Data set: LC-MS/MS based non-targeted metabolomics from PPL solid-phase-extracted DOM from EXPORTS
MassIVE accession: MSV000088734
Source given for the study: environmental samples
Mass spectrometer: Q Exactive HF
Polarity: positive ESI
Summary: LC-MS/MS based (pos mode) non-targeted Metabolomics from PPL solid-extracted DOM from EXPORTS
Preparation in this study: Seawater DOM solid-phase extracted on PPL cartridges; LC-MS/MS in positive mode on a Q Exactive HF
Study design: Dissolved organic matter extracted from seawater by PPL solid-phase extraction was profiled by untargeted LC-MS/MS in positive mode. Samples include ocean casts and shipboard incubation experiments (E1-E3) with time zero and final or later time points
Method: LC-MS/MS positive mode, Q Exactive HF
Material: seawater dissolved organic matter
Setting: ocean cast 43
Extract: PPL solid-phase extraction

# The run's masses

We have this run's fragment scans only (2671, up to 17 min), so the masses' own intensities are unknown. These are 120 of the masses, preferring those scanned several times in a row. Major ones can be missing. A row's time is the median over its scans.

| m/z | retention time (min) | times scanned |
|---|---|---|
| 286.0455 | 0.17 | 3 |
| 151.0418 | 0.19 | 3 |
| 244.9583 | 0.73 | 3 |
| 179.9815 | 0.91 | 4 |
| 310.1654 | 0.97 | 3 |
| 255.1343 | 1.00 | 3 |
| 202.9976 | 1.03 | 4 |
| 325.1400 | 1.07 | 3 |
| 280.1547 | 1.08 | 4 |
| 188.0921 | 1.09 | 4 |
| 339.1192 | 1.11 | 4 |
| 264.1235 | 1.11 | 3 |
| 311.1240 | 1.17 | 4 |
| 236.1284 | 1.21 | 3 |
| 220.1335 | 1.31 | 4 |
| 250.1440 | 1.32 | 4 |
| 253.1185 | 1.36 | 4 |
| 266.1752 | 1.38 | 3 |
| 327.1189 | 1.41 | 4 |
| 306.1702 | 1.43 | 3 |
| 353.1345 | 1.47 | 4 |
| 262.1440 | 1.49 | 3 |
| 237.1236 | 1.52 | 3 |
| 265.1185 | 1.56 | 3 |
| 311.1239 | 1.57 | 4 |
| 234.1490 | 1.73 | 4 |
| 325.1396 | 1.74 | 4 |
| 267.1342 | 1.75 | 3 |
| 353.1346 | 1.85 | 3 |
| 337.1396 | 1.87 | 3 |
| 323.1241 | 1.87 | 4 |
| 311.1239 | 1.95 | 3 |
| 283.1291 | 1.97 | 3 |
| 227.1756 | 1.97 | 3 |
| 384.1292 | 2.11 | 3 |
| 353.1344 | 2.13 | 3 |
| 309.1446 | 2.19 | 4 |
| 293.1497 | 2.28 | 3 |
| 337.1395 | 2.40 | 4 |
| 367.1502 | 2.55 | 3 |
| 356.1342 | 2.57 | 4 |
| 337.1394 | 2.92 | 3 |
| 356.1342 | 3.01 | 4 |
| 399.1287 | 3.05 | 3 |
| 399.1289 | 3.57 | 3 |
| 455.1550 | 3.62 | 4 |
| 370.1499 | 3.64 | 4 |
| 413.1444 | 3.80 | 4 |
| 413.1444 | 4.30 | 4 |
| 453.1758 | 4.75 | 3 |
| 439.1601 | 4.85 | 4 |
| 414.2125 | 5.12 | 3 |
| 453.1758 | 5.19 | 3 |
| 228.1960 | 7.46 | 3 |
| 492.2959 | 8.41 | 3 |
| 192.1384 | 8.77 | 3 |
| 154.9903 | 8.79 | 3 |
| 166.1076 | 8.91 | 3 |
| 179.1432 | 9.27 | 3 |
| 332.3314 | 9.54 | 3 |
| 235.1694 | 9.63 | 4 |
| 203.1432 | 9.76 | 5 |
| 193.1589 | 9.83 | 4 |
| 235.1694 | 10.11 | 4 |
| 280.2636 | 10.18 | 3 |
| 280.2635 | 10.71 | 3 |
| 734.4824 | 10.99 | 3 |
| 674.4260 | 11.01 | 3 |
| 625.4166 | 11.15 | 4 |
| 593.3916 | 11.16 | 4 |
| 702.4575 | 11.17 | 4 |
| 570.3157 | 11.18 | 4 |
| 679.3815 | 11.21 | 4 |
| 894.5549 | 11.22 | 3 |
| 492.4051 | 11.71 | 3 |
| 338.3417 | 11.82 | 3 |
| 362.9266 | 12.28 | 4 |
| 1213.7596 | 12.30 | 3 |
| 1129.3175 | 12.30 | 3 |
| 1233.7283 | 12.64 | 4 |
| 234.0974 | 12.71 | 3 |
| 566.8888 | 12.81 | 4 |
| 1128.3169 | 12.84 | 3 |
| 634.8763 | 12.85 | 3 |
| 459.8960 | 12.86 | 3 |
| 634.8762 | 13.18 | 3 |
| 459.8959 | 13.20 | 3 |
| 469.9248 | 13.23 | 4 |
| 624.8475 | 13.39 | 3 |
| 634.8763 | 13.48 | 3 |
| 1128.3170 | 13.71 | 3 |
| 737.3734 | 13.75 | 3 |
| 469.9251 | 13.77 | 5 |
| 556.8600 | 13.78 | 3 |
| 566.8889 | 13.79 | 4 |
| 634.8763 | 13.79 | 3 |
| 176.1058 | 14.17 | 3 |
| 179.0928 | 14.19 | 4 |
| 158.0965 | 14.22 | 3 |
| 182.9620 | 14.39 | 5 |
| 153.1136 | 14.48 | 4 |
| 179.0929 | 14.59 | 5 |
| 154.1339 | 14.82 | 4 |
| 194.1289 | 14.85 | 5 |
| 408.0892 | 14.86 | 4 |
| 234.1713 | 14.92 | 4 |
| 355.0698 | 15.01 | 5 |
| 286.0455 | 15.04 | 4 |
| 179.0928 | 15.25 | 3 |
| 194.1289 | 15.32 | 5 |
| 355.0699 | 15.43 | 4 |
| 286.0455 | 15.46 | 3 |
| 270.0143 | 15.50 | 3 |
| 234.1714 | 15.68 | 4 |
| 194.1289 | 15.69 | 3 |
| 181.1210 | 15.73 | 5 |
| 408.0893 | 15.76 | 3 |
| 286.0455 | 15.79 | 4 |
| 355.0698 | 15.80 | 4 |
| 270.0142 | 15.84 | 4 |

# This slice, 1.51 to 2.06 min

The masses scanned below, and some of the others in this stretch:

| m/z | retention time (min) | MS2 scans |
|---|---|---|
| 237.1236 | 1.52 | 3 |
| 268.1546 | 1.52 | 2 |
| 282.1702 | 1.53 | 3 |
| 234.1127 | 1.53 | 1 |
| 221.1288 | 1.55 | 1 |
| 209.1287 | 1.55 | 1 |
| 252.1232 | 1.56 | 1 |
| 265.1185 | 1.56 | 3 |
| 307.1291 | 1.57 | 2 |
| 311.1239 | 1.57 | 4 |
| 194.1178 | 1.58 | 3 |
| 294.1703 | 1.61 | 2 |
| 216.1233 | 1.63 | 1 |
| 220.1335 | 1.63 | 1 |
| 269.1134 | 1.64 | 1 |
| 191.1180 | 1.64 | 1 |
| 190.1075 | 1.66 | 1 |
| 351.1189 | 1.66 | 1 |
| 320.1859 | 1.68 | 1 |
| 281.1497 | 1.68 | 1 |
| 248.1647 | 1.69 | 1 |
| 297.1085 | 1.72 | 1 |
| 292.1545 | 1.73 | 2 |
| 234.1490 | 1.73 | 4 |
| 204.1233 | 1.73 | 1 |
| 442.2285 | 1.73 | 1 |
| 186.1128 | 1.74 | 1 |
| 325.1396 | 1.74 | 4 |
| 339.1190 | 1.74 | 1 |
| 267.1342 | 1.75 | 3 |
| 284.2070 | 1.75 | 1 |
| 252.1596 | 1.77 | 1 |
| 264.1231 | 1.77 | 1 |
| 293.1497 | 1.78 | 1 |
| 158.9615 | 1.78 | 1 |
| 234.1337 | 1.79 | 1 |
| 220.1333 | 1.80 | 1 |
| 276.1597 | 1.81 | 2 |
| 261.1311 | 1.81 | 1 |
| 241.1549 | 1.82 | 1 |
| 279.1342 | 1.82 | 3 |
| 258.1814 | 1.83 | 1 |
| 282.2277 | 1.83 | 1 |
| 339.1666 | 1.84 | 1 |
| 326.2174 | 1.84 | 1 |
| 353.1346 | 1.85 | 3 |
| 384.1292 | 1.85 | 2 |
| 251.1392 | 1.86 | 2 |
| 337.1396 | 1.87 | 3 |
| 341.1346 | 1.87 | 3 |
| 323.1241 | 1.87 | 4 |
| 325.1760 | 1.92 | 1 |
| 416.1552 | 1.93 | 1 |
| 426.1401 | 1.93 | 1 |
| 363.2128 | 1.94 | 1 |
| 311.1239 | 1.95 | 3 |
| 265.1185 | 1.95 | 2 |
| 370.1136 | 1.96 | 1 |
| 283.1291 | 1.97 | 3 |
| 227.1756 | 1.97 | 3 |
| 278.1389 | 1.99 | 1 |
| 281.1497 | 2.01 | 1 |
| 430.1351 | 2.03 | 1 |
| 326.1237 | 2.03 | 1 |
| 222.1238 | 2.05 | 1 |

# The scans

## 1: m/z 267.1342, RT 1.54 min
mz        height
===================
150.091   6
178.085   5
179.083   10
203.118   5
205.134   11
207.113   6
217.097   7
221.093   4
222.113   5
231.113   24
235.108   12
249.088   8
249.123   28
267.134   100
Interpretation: C13H19N2O4+; most likely C13H18N2O4 as [M+H]+. No structure assigned. (p = 0.82).
Annotated peaks: m/z 150.091 C9H12NO+; m/z 179.083 C9H11N2O2+ (loss of C4H8O2); m/z 203.118 C12H15N2O+ (loss of CH2O2 + H2O); m/z 205.134 C12H17N2O+ (loss of CH2O3); m/z 207.113 C11H15N2O2+ (loss of C2H4O2); m/z 217.097 C12H13N2O2+; m/z 221.093 C11H13N2O3+ (loss of C2H6O); m/z 222.113 C12H16NO3+ (loss of CH3NO); m/z 231.113 C13H15N2O2+ (loss of 2 H2O); m/z 235.108 C12H15N2O3+ (loss of CH4O); m/z 267.134 C13H19N2O4+ precursor

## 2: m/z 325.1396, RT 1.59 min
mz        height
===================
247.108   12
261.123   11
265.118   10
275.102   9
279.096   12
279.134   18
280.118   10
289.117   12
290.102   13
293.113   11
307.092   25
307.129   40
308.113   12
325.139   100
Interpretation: C15H21N2O6+; most likely C15H20N2O6 as [M+H]+. No structure assigned. (p = 0.70).
Annotated peaks: m/z 247.108 C13H15N2O3+ (loss of C2H6O3); m/z 265.118 C13H17N2O4+ (loss of C2H4O2); m/z 279.134 C14H19N2O4+ (loss of CH2O2); m/z 290.102 C15H16NO5+ (loss of H2O + NH3); m/z 307.129 C15H19N2O5+ (loss of H2O); m/z 308.113 C15H18NO6+ (loss of NH3); m/z 325.139 C15H21N2O6+ precursor

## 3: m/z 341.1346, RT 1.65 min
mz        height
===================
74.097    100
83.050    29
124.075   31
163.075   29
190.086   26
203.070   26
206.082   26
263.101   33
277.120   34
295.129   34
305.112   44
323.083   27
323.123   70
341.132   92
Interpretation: Tentative composition C15H21N2O7+. (p = 0.58).
Annotated peaks: m/z 74.097 C4H12N+; m/z 83.050 C5H7O+; m/z 124.075 C7H10NO+; m/z 163.075 C10H11O2+; m/z 206.082 C11H12NO3+; m/z 277.120 C14H17N2O4+ (loss of CH2O2 + H2O); m/z 295.129 C14H19N2O5+ (loss of CH2O2); m/z 341.132 C15H21N2O7+ precursor

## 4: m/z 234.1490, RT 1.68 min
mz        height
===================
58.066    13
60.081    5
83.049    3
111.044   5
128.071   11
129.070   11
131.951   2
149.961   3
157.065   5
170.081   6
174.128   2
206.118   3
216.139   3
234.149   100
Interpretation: Composition C14H20NO2+; not identified further. (p = 0.93).
Annotated peaks: m/z 58.066 C3H8N+; m/z 60.081 C3H10N+; m/z 83.049 C5H7O+; m/z 111.044 C6H7O2+; m/z 128.071 C6H10NO2+; m/z 129.070 C10H9+; m/z 157.065 C11H9O+; m/z 174.128 C12H16N+ (loss of C2H4O2); m/z 206.118 C12H16NO2+ (loss of C2H4); m/z 216.139 C14H18NO+ (loss of H2O); m/z 234.149 C14H20NO2+ precursor

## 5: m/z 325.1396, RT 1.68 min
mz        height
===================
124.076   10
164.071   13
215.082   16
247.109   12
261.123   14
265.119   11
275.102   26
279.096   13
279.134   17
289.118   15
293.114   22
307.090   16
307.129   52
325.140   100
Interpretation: C15H21N2O6+; most likely C15H20N2O6 as [M+H]+. No structure assigned. (p = 0.72).
Annotated peaks: m/z 124.076 C7H10NO+; m/z 164.071 C9H10NO2+; m/z 215.082 C12H11N2O2+; m/z 247.109 C13H15N2O3+ (loss of C2H6O3); m/z 265.119 C13H17N2O4+ (loss of C2H4O2); m/z 293.114 C14H17N2O5+ (loss of CH4O); m/z 307.129 C15H19N2O5+ (loss of H2O); m/z 325.140 C15H21N2O6+ precursor

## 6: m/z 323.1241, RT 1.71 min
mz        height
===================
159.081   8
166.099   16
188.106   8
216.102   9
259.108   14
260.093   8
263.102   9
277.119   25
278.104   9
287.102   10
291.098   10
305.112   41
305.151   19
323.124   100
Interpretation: C15H19N2O6+; most likely C15H18N2O6 as [M+H]+. No structure assigned. (p = 0.76).
Annotated peaks: m/z 159.081 C11H11O+; m/z 166.099 C10H14O2+•; m/z 216.102 C13H14NO2+; m/z 259.108 C14H15N2O3+ (loss of CH2O2 + H2O); m/z 260.093 C14H14NO4+ (loss of CH5NO2); m/z 277.119 C14H17N2O4+ (loss of CH2O2); m/z 278.104 C14H16NO5+ (loss of CH3NO); m/z 291.098 C14H15N2O5+ (loss of CH4O); m/z 323.124 C15H19N2O6+ precursor

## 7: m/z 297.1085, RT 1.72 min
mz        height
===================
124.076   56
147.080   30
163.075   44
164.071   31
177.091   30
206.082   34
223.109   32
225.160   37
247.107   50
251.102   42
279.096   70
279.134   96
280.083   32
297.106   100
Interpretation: Tentative composition C13H17N2O6+. (p = 0.60).
Annotated peaks: m/z 124.076 C7H10NO+; m/z 147.080 C10H11O+; m/z 163.075 C10H11O2+; m/z 164.071 C9H10NO2+; m/z 177.091 C11H13O2+; m/z 206.082 C11H12NO3+ (loss of C2H5NO3); m/z 223.109 C11H15N2O3+ (loss of C2H2O3); m/z 280.083 C13H14NO6+ (loss of NH3); m/z 297.106 C13H17N2O6+ precursor

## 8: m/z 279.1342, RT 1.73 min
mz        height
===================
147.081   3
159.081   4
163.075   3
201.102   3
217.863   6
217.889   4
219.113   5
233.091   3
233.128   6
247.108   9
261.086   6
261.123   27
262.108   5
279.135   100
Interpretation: Tentative composition C14H19N2O4+.

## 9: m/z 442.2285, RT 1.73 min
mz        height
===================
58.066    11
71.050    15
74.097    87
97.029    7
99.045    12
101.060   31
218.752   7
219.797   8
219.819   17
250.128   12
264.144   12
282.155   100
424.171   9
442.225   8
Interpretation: Fragments with one fitting formula: 101.060 C5H9O2+, 99.045 C5H7O2+, 97.029 C5H5O2+, 74.097 C4H12N+, 71.050 C4H7O+, 58.066 C3H8N+. Formula: undetermined. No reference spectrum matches.

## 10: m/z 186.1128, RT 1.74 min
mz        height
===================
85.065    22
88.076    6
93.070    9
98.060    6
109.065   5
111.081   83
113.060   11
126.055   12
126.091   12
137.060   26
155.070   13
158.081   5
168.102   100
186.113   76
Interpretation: Composition C9H16NO3+; not identified further. (p = 1.00).
Annotated peaks: m/z 85.065 C5H9O+; m/z 88.076 C4H10NO+ (loss of C5H6O2); m/z 93.070 C7H9+ (loss of C2H7NO3); m/z 98.060 C5H8NO+ (loss of C4H8O2); m/z 109.065 C7H9O+ (loss of C2H7NO2); m/z 111.081 C7H11O+ (loss of C2H5NO2); m/z 113.060 C6H9O2+ (loss of C3H7NO); m/z 126.055 C6H8NO2+ (loss of C3H8O); m/z 126.091 C7H12NO+ (loss of C2H4O2); m/z 137.060 C8H9O2+; m/z 155.070 C8H11O3+ (loss of CH5N); m/z 168.102 C9H14NO2+ (loss of H2O); m/z 186.113 C9H16NO3+ precursor

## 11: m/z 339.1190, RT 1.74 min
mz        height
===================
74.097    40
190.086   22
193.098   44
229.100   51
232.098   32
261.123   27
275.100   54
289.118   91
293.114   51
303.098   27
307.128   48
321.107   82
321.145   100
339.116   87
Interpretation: Tentative composition C15H19N2O7+. (p = 0.60).
Chance of each structure for C15H18N2O7 [M+H]+: 29% COc1cc(N2C(=O)NC(CCC(=O)O)C2=O)cc(OC)c1OC; 3% 5-[3,6-bis(2-carboxyethyl)pyrazin-2-yl]-4-oxopentanoic acid, O=C(O)CCC(=O)Cc1nc(CCC(=O)O)cnc1CCC(=O)O; 68% not listed
Annotated peaks: m/z 74.097 C4H12N+; m/z 190.086 C11H12NO2+; m/z 193.098 C10H13N2O2+; m/z 232.098 C13H14NO3+; m/z 275.100 C11H17NO7+•; m/z 293.114 C14H17N2O5+ (loss of CH2O2); m/z 339.116 C15H19N2O7+ precursor

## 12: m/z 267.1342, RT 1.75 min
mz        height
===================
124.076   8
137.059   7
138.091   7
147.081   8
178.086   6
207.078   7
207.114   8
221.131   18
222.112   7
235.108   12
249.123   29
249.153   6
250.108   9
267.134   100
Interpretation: C13H19N2O4+; most likely C13H18N2O4 as [M+H]+. No structure assigned. (p = 0.80).
Chance of each structure for C13H18N2O4 [M+H]+: 10% COc1cc(OC)nc(C2CCCCC2C(=O)O)n1; 5% Atransfusarin, COC(=O)CNC(=O)c1ccc(CCC(C)O)cn1; 85% not listed
Annotated peaks: m/z 124.076 C7H10NO+; m/z 138.091 C8H12NO+; m/z 147.081 C10H11O+; m/z 207.078 C10H11N2O3+ (loss of C3H8O); m/z 207.114 C11H15N2O2+ (loss of C2H4O2); m/z 222.112 C12H16NO3+ (loss of CH3NO); m/z 235.108 C12H15N2O3+ (loss of CH4O); m/z 249.123 C13H17N2O3+ (loss of H2O); m/z 250.108 C13H16NO4+ (loss of NH3); m/z 267.134 C13H19N2O4+ precursor

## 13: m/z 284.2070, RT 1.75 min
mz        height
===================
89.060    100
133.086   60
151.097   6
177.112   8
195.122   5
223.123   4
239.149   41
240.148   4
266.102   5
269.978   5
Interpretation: Tentatively 3,6,9,12,15-Pentaoxaheptadecan-1-ol, CCOCCOCCOCCOCCOCCO (C12H26O6, [M+NH4]+). (p = 0.52). Likely class: Organooxygen compounds.
Chance of each structure for C12H26O6 [M+NH4]+: 52% 3,6,9,12,15-Pentaoxaheptadecan-1-ol, CCOCCOCCOCCOCCOCCO; 48% not listed
Annotated peaks: m/z 89.060 C4H9O2+; m/z 133.086 C6H13O3+; m/z 151.097 C6H15O4+; m/z 239.149 C10H23O6+ (loss of C2H7N)

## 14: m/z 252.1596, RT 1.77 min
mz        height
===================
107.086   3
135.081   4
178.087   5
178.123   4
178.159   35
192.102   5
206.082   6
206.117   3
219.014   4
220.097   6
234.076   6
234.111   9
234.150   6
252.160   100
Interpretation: Tentative composition C14H22NO3+. (p = 0.82).
Annotated peaks: m/z 107.086 C8H11+; m/z 135.081 C9H11O+; m/z 178.087 C10H12NO2+ (loss of C4H10O); m/z 178.123 C11H16NO+ (loss of C3H6O2); m/z 178.159 C12H20N+ (loss of C2H2O3); m/z 192.102 C11H14NO2+ (loss of C3H8O); m/z 234.150 C14H20NO2+ (loss of H2O); m/z 252.160 C14H22NO3+ precursor

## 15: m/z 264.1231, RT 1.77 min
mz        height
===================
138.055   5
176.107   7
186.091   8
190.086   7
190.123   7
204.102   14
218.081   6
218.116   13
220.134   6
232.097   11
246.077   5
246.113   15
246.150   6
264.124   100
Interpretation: Composition C14H18NO4+; not identified further. (p = 1.00).
Annotated peaks: m/z 138.055 C7H8NO2+; m/z 176.107 C11H14NO+ (loss of C3H4O3); m/z 186.091 C12H12NO+ (loss of C2H6O3); m/z 190.086 C11H12NO2+ (loss of C3H6O2); m/z 190.123 C12H16NO+ (loss of C2H2O3); m/z 204.102 C12H14NO2+ (loss of C2H4O2); m/z 220.134 C13H18NO2+ (loss of CO2); m/z 232.097 C13H14NO3+ (loss of CH4O); m/z 246.113 C14H16NO3+ (loss of H2O); m/z 264.124 C14H18NO4+ precursor

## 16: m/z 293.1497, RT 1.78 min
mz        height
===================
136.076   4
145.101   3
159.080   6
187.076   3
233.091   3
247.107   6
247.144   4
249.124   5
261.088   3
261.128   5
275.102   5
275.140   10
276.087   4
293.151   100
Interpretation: C15H21N2O4+; most likely C15H20N2O4 as [M+H]+. No structure assigned. (p = 0.83).
Annotated peaks: m/z 136.076 C8H10NO+; m/z 159.080 C11H11O+; m/z 187.076 C12H11O2+; m/z 247.144 C14H19N2O2+ (loss of CH2O2); m/z 249.124 C13H17N2O3+ (loss of C2H4O); m/z 275.140 C15H19N2O3+ (loss of H2O); m/z 293.151 C15H21N2O4+ precursor

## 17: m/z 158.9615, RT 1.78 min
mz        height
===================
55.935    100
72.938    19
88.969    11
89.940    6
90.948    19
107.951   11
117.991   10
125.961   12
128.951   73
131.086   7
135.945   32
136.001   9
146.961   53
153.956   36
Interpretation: Likely salt cluster ion. (p = 0.80)

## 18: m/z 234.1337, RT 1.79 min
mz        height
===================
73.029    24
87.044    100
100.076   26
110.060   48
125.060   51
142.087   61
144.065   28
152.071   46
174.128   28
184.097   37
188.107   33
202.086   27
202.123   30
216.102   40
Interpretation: C10H20NO5+; most likely C10H19NO5 as [M+H]+. No structure assigned. (p = 0.79).
Chance of each structure for C10H19NO5 [M+H]+: 28% N-(4-hydroxy-5,6-dimethoxy-2-methyloxan-3-yl)acetamide, COC1OC(C)C(NC(C)=O)C(O)C1OC; 7% N-(4-hydroxy-2,5-dimethoxy-6-methyloxan-3-yl)acetamide, COC1OC(C)C(OC)C(O)C1NC(C)=O; 65% not listed
Annotated peaks: m/z 73.029 C3H5O2+; m/z 87.044 C4H7O2+; m/z 100.076 C5H10NO+; m/z 110.060 C6H8NO+; m/z 125.060 C7H9O2+; m/z 142.087 C7H12NO2+ (loss of C3H8O3); m/z 144.065 C6H10NO3+ (loss of C4H10O2); m/z 152.071 C8H10NO2+; m/z 184.097 C9H14NO3+

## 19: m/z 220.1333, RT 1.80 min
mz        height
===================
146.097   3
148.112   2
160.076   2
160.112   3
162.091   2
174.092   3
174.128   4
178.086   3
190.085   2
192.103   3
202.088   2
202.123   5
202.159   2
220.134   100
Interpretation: C13H18NO2+; most likely C13H17NO2 as [M+H]+. No structure assigned. (p = 0.87).
Chance of each structure for C13H17NO2 [M+H]+: 23% alminoprofen, C=C(C)CNc1ccc(C(C)C(=O)O)cc1; 6% Dihydrosecurinine, O=C1CC2=CCC3CC2(O1)C1CCCCN31; 71% not listed
Annotated peaks: m/z 146.097 C10H12N+ (loss of C3H6O2); m/z 148.112 C10H14N+ (loss of C3H4O2); m/z 160.076 C10H10NO+ (loss of C3H8O); m/z 160.112 C11H14N+ (loss of C2H4O2); m/z 174.092 C11H12NO+ (loss of C2H6O); m/z 174.128 C12H16N+ (loss of CH2O2); m/z 178.086 C10H12NO2+ (loss of C3H6); m/z 192.103 C11H14NO2+ (loss of C2H4); m/z 202.123 C13H16NO+ (loss of H2O); m/z 220.134 C13H18NO2+ precursor

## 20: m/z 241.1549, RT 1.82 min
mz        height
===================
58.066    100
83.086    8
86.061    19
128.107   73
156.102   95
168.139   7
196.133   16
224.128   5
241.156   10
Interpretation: C12H21N2O3+; most likely C12H20N2O3 as [M+H]+. No structure assigned. (p = 0.77).
Annotated peaks: m/z 58.066 C3H8N+; m/z 83.086 C6H11+; m/z 86.061 C4H8NO+; m/z 128.107 C7H14NO+; m/z 156.102 C8H14NO2+ (loss of C4H7NO); m/z 168.139 C10H18NO+ (loss of C2H3NO2); m/z 196.133 C11H18NO2+ (loss of CH3NO); m/z 224.128 C12H18NO3+ (loss of NH3); m/z 241.156 C12H21N2O3+ precursor

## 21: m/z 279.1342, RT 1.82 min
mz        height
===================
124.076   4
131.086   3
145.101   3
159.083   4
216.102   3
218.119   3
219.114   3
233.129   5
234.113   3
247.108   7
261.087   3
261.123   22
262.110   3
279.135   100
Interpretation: Composition C14H19N2O4+; not identified further. (p = 0.95).
Annotated peaks: m/z 124.076 C7H10NO+; m/z 131.086 C10H11+; m/z 145.101 C11H13+; m/z 216.102 C13H14NO2+ (loss of CH5NO2); m/z 218.119 C13H16NO2+ (loss of CH3NO2); m/z 219.114 C12H15N2O2+ (loss of C2H4O2); m/z 233.129 C13H17N2O2+ (loss of CH2O2); m/z 234.113 C13H16NO3+ (loss of CH3NO); m/z 247.108 C13H15N2O3+ (loss of CH4O); m/z 261.123 C14H17N2O3+ (loss of H2O); m/z 279.135 C14H19N2O4+ precursor

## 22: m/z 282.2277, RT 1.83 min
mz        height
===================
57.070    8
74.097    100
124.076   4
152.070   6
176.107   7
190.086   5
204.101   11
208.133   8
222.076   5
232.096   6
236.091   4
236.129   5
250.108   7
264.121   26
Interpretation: Fragments with one fitting formula: 74.097 C4H12N+, 57.070 C4H9+. Formula: undetermined. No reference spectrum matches.

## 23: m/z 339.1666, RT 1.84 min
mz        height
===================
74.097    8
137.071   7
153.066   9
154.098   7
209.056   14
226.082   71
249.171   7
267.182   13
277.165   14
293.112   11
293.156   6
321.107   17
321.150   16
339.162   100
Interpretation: Fragments with one fitting formula: 154.098 C7H12N3O+, 153.066 C7H9N2O2+, 137.071 C7H9N2O+, 74.097 C4H12N+. Tentative formulas, best first: C15H23N4O5+ 0.22. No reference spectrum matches.

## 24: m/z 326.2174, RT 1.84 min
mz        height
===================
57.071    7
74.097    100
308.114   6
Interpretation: Fragments with one fitting formula: 74.097 C4H12N+, 57.071 C4H9+. Tentative formulas, best first: C14H32NO7+ 0.33. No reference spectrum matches.

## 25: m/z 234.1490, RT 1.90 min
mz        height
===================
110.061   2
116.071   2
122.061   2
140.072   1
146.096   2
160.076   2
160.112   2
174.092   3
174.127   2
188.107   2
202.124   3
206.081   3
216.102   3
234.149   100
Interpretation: Composition C14H20NO2+; not identified further. (p = 0.98).
Annotated peaks: m/z 110.061 C6H8NO+; m/z 116.071 C5H10NO2+; m/z 122.061 C7H8NO+; m/z 140.072 C7H10NO2+ (loss of C7H10); m/z 146.096 C10H12N+ (loss of C4H8O2); m/z 160.076 C10H10NO+ (loss of C4H10O); m/z 160.112 C11H14N+ (loss of C3H6O2); m/z 174.092 C11H12NO+ (loss of C3H8O); m/z 174.127 C12H16N+ (loss of C2H4O2); m/z 188.107 C12H14NO+ (loss of C2H6O); m/z 202.124 C13H16NO+ (loss of CH4O); m/z 234.149 C14H20NO2+ precursor

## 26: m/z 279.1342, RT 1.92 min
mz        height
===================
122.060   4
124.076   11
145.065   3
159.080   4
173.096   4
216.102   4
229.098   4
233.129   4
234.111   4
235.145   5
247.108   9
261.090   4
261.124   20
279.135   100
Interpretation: Composition C14H19N2O4+; not identified further. (p = 0.95).
Annotated peaks: m/z 122.060 C7H8NO+; m/z 124.076 C7H10NO+; m/z 145.065 C10H9O+; m/z 159.080 C11H11O+; m/z 173.096 C12H13O+; m/z 216.102 C13H14NO2+ (loss of CH5NO2); m/z 229.098 C13H13N2O2+; m/z 233.129 C13H17N2O2+ (loss of CH2O2); m/z 235.145 C13H19N2O2+ (loss of CO2); m/z 247.108 C13H15N2O3+ (loss of CH4O); m/z 261.124 C14H17N2O3+ (loss of H2O); m/z 279.135 C14H19N2O4+ precursor

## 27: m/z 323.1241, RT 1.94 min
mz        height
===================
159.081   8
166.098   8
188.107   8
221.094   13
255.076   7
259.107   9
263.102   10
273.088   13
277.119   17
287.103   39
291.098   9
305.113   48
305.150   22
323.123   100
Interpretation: Precursor loses CH4O to 291.098, 2 H2O to 287.103, CH2O2 to 277.119. Fragments with one fitting formula: 166.098 C8H12N3O+, 159.081 C11H11O+. Formula: undetermined. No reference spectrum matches.

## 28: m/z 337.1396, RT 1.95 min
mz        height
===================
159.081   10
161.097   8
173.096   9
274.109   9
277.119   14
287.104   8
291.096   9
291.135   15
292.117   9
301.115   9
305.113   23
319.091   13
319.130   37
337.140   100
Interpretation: Tentative composition C16H21N2O6+. (p = 0.75).
Annotated peaks: m/z 159.081 C11H11O+; m/z 161.097 C11H13O+; m/z 173.096 C12H13O+; m/z 274.109 C15H16NO4+ (loss of CH5NO2); m/z 277.119 C14H17N2O4+ (loss of C2H4O2); m/z 287.104 C15H15N2O4+; m/z 291.135 C15H19N2O4+ (loss of CH2O2); m/z 305.113 C15H17N2O5+ (loss of CH4O); m/z 319.130 C16H19N2O5+ (loss of H2O); m/z 337.140 C16H21N2O6+ precursor

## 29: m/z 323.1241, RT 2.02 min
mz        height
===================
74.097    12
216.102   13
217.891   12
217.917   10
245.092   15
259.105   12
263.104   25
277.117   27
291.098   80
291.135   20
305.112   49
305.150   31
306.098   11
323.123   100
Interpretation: Composition C15H19N2O6+; not identified further. (p = 0.99).
Annotated peaks: m/z 74.097 C4H12N+; m/z 216.102 C13H14NO2+; m/z 245.092 C13H13N2O3+ (loss of C2H6O3); m/z 263.104 C13H15N2O4+ (loss of C2H4O2); m/z 291.098 C14H15N2O5+ (loss of CH4O); m/z 306.098 C15H16NO6+ (loss of NH3); m/z 323.123 C15H19N2O6+ precursor

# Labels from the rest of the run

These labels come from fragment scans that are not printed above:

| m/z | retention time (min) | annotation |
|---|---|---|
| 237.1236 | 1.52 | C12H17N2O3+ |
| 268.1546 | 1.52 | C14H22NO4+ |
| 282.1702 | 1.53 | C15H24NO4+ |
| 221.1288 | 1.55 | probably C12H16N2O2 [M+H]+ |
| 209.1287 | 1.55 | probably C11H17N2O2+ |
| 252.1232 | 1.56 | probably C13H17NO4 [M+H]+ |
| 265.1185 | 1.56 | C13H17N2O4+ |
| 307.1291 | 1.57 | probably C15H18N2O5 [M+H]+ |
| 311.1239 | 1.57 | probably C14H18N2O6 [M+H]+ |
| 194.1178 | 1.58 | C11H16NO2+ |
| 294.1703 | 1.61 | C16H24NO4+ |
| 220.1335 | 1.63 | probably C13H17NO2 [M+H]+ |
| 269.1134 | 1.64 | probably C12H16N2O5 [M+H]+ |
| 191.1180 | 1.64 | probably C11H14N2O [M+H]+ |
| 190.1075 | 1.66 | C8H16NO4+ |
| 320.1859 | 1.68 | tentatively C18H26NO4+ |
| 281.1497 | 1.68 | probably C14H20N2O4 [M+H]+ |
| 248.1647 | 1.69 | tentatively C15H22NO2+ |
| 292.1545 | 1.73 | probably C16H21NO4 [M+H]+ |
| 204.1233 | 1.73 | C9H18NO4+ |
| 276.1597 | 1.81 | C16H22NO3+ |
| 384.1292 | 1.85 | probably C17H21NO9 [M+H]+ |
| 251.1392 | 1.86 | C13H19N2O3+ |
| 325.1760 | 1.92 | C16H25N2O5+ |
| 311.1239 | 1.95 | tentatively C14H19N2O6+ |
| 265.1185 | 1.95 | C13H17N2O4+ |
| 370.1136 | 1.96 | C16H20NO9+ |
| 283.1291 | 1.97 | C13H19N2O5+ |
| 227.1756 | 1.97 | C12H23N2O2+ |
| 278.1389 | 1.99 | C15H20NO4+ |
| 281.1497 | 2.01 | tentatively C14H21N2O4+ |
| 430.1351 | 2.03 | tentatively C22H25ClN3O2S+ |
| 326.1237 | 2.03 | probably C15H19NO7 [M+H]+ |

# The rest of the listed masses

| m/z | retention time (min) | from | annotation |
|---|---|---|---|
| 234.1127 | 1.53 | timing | probably [M+H-H2O]+ of the molecule that gives 252.1232 (C13H17NO4) |
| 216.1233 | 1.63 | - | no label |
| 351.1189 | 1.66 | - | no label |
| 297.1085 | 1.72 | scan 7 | tentatively C13H17N2O6+ |
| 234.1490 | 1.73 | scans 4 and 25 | C14H20NO2+ |
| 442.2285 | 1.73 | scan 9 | no label |
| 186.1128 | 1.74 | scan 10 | C9H16NO3+ |
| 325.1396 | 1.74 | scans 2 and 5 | probably C15H20N2O6 [M+H]+ |
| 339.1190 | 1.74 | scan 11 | tentatively C15H19N2O7+ |
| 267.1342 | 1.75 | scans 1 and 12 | probably C13H18N2O4 [M+H]+ |
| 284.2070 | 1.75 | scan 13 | tentatively 3,6,9,12,15-Pentaoxaheptadecan-1-ol, C12H26O6 [M+NH4]+, usually a lab contaminant |
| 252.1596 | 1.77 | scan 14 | tentatively C14H22NO3+ |
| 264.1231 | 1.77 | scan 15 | C14H18NO4+ |
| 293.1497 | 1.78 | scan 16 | probably C15H20N2O4 [M+H]+ |
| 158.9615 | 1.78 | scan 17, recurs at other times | probably a salt cluster ion (perhaps background, or a peak's tail) |
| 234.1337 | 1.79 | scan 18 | probably C10H19NO5 [M+H]+ |
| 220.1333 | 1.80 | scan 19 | probably C13H17NO2 [M+H]+ |
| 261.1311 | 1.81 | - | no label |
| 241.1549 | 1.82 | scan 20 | probably C12H20N2O3 [M+H]+ |
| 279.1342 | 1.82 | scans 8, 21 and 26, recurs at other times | tentatively C14H19N2O4+ (perhaps background, or a peak's tail) |
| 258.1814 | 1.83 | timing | probably [M+NH4]+ of the molecule that gives 241.1549 (C12H20N2O3) |
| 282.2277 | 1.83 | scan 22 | no label |
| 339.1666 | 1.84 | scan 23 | no label |
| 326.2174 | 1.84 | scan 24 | no label |
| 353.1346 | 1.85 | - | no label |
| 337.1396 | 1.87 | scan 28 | tentatively C16H21N2O6+ |
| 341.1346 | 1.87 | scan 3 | tentatively C15H21N2O7+ |
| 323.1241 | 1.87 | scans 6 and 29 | probably C15H18N2O6 [M+H]+ |
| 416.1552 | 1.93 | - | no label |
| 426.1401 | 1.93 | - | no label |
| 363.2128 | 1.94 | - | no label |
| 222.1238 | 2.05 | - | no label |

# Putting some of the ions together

- At 1.56 min, 2 masses probably come from one molecule, C13H17NO4: 252.1232 [M+H]+ and 234.1127 [M+H-H2O]+.
- At 1.82 min, 2 masses probably come from one molecule, C12H20N2O3: 241.1549 [M+H]+ and 258.1814 [M+NH4]+.